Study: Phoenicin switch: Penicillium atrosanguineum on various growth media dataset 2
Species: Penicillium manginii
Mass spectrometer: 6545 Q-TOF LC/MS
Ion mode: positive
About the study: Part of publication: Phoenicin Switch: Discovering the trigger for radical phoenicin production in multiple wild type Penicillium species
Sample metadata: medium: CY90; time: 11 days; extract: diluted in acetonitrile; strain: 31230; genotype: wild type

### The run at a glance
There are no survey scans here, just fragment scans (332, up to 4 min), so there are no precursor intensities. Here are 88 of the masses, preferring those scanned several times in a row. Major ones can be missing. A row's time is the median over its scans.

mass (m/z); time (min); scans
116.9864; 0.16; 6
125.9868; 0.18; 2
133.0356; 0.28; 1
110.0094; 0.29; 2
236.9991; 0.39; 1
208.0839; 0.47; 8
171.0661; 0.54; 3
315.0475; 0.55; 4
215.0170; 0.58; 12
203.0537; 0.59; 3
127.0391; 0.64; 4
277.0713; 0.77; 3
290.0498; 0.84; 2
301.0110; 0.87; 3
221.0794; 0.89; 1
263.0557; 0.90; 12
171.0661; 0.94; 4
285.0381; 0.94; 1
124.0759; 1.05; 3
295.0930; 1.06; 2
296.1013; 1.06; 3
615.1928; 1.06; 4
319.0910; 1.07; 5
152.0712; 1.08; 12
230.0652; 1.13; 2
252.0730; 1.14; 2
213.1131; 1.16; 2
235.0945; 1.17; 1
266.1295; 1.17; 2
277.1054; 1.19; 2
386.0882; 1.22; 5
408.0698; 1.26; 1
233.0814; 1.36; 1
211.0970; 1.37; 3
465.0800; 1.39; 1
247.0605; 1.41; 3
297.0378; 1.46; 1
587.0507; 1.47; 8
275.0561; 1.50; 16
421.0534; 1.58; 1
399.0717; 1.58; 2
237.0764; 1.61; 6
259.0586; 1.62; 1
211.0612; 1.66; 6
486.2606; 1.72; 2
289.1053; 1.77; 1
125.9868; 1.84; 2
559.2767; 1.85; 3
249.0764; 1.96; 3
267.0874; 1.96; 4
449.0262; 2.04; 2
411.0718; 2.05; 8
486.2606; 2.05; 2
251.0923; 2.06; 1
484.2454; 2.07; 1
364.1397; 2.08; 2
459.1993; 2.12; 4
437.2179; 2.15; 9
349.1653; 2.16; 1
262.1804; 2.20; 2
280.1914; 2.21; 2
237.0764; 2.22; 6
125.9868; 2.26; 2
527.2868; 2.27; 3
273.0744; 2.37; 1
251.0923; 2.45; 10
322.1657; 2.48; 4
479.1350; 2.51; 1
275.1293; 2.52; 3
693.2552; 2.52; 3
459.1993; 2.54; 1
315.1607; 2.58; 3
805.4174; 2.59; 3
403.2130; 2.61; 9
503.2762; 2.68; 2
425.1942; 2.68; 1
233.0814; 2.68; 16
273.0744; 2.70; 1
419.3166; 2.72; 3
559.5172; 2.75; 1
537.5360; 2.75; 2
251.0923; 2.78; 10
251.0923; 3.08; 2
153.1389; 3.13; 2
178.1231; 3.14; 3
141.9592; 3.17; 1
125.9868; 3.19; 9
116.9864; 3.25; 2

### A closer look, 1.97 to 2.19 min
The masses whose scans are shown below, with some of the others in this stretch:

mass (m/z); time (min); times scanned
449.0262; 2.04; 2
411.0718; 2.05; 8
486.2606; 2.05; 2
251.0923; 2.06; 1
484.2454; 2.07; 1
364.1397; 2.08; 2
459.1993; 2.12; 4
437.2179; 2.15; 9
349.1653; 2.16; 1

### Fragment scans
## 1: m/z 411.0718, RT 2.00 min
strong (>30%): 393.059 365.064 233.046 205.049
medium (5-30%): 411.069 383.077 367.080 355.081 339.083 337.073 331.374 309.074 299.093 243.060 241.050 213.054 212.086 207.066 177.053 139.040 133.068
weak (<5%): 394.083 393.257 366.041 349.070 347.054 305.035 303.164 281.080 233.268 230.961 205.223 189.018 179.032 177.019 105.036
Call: Mass differences fit H2O to 393.059, CO to 383.077, CO2 to 367.080, CH2O2 to 365.064. Ion C21H15O9+, likely [M+H]+ of C21H14O9; structure open. Confidence 0.86.

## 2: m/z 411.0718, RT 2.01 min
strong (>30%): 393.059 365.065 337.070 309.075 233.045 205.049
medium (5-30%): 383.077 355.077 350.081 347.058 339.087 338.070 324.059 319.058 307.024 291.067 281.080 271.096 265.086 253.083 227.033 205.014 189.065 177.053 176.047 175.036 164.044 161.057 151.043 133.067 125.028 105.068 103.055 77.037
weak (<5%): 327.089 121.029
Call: Mass differences fit H2O to 393.059, CO to 383.077, CH2O2 to 365.065, C2H2O3 to 337.070. Ion C21H15O9+, likely [M+H]+ of C21H14O9; structure open. Confidence 0.86.

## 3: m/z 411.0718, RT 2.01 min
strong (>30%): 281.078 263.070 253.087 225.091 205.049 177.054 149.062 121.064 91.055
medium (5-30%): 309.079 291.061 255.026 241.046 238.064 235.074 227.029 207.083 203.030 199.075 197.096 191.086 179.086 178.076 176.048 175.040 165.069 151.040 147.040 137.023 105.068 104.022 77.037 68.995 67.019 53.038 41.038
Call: Ion C21H15O9+, likely [M+H]+ of C21H14O9; structure open. A better scan would help confirm this. Confidence 0.83.

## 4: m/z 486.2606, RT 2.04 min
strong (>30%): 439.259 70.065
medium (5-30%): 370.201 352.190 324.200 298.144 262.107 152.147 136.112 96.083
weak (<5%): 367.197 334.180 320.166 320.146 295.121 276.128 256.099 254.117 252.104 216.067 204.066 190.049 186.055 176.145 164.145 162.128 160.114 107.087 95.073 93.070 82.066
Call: Ion C26H36N3O6+, likely [M+H]+ of C26H35N3O6; structure open. Confidence 0.82.

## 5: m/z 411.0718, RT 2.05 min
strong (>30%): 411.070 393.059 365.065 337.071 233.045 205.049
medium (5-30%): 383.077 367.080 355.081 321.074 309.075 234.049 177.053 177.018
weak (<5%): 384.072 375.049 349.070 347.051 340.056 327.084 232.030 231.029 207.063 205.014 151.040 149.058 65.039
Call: Mass differences fit H2O to 393.059, CO to 383.077, CH2O2 to 365.065, C2H2O3 to 337.071. Ion C21H15O9+, likely [M+H]+ of C21H14O9; structure open. Confidence 0.88.

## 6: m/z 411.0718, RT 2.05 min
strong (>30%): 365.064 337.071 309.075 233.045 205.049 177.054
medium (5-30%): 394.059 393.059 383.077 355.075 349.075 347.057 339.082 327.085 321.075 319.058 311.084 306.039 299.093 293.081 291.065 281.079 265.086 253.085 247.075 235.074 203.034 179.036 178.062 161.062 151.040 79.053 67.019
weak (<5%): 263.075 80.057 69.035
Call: Mass differences fit H2O to 393.059, CO to 383.077, CH2O2 to 365.064, C2H2O3 to 337.071. Ion C21H15O9+, likely [M+H]+ of C21H14O9; structure open. Confidence 0.87.

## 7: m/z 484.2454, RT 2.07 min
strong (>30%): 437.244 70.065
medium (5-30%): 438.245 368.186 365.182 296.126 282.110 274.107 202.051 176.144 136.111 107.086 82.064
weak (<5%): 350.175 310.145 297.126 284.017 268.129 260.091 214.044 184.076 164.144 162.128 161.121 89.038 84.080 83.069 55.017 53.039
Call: Fragments with one fitting formula: 70.065 C4H8N+. Often a marker: 70.065 (proline immonium); isomers are possible. Formula candidates: C31H34NO4+, score 0.09.

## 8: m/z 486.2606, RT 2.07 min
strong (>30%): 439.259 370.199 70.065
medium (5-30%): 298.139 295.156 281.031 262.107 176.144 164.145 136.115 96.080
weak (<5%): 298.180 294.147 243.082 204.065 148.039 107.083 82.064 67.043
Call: Ion C26H36N3O6+, likely [M+H]+ of C26H35N3O6; structure open. Confidence 0.83.

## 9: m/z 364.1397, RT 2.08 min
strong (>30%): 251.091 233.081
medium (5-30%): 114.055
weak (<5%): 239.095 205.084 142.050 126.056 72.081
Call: Ion C18H22NO7+, likely [M+H]+ of C18H21NO7; structure open. A better scan would help confirm this. Confidence 0.75.
Ranked candidates for C18H21NO7 [M+H]+:
  28% CCC(NC(=O)Cc1c(C)c2cc(OC)c(OC)cc2oc1=O)C(=O)O
  13% CCC(NC(=O)Cc1c(C)c2c(OC)cc(OC)cc2oc1=O)C(=O)O
  4% COc1cc2oc(=O)c(CC(=O)NCCCC(=O)O)c(C)c2cc1OC
  3% CCC(NC(=O)Cc1c(C)c2ccc(OC)c(OC)c2oc1=O)C(=O)O
  3% COc1cc(OC)c2c(C)c(CC(=O)NCCCC(=O)O)c(=O)oc2c1
  49% none of these

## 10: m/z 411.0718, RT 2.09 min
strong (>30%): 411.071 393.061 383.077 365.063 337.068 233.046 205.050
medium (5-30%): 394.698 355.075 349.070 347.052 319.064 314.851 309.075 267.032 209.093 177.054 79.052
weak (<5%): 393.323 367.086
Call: Mass differences fit H2O to 393.061, CO to 383.077, CH2O2 to 365.063, C2H2O3 to 337.068. Ion C21H15O9+, likely [M+H]+ of C21H14O9; structure open. Confidence 0.87.

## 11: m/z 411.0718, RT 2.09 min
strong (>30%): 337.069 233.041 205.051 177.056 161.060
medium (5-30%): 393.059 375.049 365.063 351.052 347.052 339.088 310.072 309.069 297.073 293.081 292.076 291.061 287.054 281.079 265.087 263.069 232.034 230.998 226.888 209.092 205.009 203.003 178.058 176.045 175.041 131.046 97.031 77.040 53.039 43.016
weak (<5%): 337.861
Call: Mass differences fit H2O to 393.059, 2 H2O to 375.049, CH2O2 to 365.063, C2H2O3 to 337.069. Ion C21H15O9+, likely [M+H]+ of C21H14O9; structure open. A better scan would help confirm this. Confidence 0.72.

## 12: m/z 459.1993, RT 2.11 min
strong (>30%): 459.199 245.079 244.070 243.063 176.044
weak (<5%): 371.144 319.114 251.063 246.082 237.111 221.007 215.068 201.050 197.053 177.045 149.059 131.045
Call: Ion C23H32NaO8+, likely [M+Na]+ of C23H32O8; structure open. Confidence 0.97.
Ranked candidates for C23H32O8 [M+Na]+:
  48% 10,11-dihydroxy-citreoviridin, COc1cc(=O)oc(C=CC=CC(O)C(O)C(C)=CC2(C)OC(C)C(C)(O)C2O)c1C
  10% CCC1OC2(C)C(O)C(CC(O)C=CC=Cc3oc(=O)cc(OC)c3C)OC1(C)C2O
  42% none of these

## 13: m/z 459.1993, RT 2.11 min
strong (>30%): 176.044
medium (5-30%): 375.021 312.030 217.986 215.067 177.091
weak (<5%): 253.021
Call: Ion C23H32NaO8+, likely [M+Na]+ of C23H32O8; structure open. A better scan would help confirm this. Confidence 0.91.
Ranked candidates for C23H32O8 [M+Na]+:
  44% 10,11-dihydroxy-citreoviridin, COc1cc(=O)oc(C=CC=CC(O)C(O)C(C)=CC2(C)OC(C)C(C)(O)C2O)c1C
  9% CCC1OC2(C)C(O)C(CC(O)C=CC=Cc3oc(=O)cc(OC)c3C)OC1(C)C2O
  47% none of these

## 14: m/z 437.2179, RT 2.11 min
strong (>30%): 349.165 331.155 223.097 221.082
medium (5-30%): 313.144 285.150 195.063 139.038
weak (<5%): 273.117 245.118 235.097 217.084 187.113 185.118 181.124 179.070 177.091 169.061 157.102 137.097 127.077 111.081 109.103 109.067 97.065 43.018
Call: Appears at about the same time as scan 12, and together they fit one molecule, C23H32O8, as [M+Na]+ there and [M+H]+ here. So this ion is probably C23H33O8+.
Ranked candidates for C23H32O8 [M+H]+:
  34% 10,11-dihydroxy-citreoviridin, COc1cc(=O)oc(C=CC=CC(O)C(O)C(C)=CC2(C)OC(C)C(C)(O)C2O)c1C
  7% CCC1OC2(C)C(O)C(CC(O)C=CC=Cc3oc(=O)cc(OC)c3C)OC1(C)C2O
  59% none of these

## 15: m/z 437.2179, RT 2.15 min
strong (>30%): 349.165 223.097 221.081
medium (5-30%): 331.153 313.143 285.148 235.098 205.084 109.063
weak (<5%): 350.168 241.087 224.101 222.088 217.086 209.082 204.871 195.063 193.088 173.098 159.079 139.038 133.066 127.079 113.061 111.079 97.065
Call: Comes out with scan 12, and the two masses fit one molecule, C23H32O8, as [M+Na]+ there and [M+H]+ here. So this ion is probably C23H33O8+.
Ranked candidates for C23H32O8 [M+H]+:
  34% 10,11-dihydroxy-citreoviridin, COc1cc(=O)oc(C=CC=CC(O)C(O)C(C)=CC2(C)OC(C)C(C)(O)C2O)c1C
  7% CCC1OC2(C)C(O)C(CC(O)C=CC=Cc3oc(=O)cc(OC)c3C)OC1(C)C2O
  59% none of these

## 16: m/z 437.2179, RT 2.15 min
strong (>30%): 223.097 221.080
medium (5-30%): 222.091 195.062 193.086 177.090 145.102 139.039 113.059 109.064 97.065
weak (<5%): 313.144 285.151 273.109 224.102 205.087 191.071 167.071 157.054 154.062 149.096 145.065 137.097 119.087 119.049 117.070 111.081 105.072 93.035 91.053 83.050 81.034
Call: Elutes with scan 12, and the two masses fit one molecule, C23H32O8, as [M+Na]+ there and [M+H]+ here. The ion is then C23H33O8+.
Ranked candidates for C23H32O8 [M+H]+:
  38% 10,11-dihydroxy-citreoviridin, COc1cc(=O)oc(C=CC=CC(O)C(O)C(C)=CC2(C)OC(C)C(C)(O)C2O)c1C
  8% CCC1OC2(C)C(O)C(CC(O)C=CC=Cc3oc(=O)cc(OC)c3C)OC1(C)C2O
  54% none of these

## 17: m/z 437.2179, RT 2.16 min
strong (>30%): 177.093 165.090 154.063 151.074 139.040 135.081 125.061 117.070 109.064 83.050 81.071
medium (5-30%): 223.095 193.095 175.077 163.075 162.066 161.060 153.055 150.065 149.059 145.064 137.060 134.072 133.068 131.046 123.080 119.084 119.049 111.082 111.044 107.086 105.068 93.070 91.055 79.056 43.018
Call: Comes out with scan 12, and together they fit one molecule, C23H32O8, as [M+Na]+ there and [M+H]+ here. Going by this scan only: Fragments with one fitting formula: 111.082 C7H11O+, 107.086 C8H11+, 93.070 C7H9+, 81.071 C6H9+, 43.018 C2H3O+.

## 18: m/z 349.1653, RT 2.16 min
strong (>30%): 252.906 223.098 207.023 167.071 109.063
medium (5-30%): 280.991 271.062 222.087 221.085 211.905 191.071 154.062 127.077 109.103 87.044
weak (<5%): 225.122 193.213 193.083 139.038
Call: Fragments with one fitting formula: 127.077 C7H11O2+, 109.103 C8H13+, 87.044 C4H7O2+. Formula candidates: C20H21N4O2+, score 0.18.

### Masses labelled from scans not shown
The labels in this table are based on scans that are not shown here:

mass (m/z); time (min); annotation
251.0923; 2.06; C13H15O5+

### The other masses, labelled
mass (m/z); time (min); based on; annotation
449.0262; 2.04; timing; probably [M+K]+ of the molecule that gives 411.0718 (C21H14O9)
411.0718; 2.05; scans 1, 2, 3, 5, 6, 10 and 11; probably C21H14O9 [M+H]+
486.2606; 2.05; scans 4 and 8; probably C26H35N3O6 [M+H]+
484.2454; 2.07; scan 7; unlabelled
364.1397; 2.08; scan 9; probably C18H21NO7 [M+H]+
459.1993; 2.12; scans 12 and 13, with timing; probably [M+Na]+ of the molecule that gives 437.2179 (C23H32O8)
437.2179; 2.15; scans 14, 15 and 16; probably C23H32O8 [M+H]+
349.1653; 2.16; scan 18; unlabelled

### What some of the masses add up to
- At 2.05 min, 2 masses probably come from one molecule, C21H14O9: 411.0718 [M+H]+ and 449.0262 [M+K]+.
- At 2.15 min, 2 masses probably come from one molecule, C23H32O8: 437.2179 [M+H]+ and 459.1993 [M+Na]+.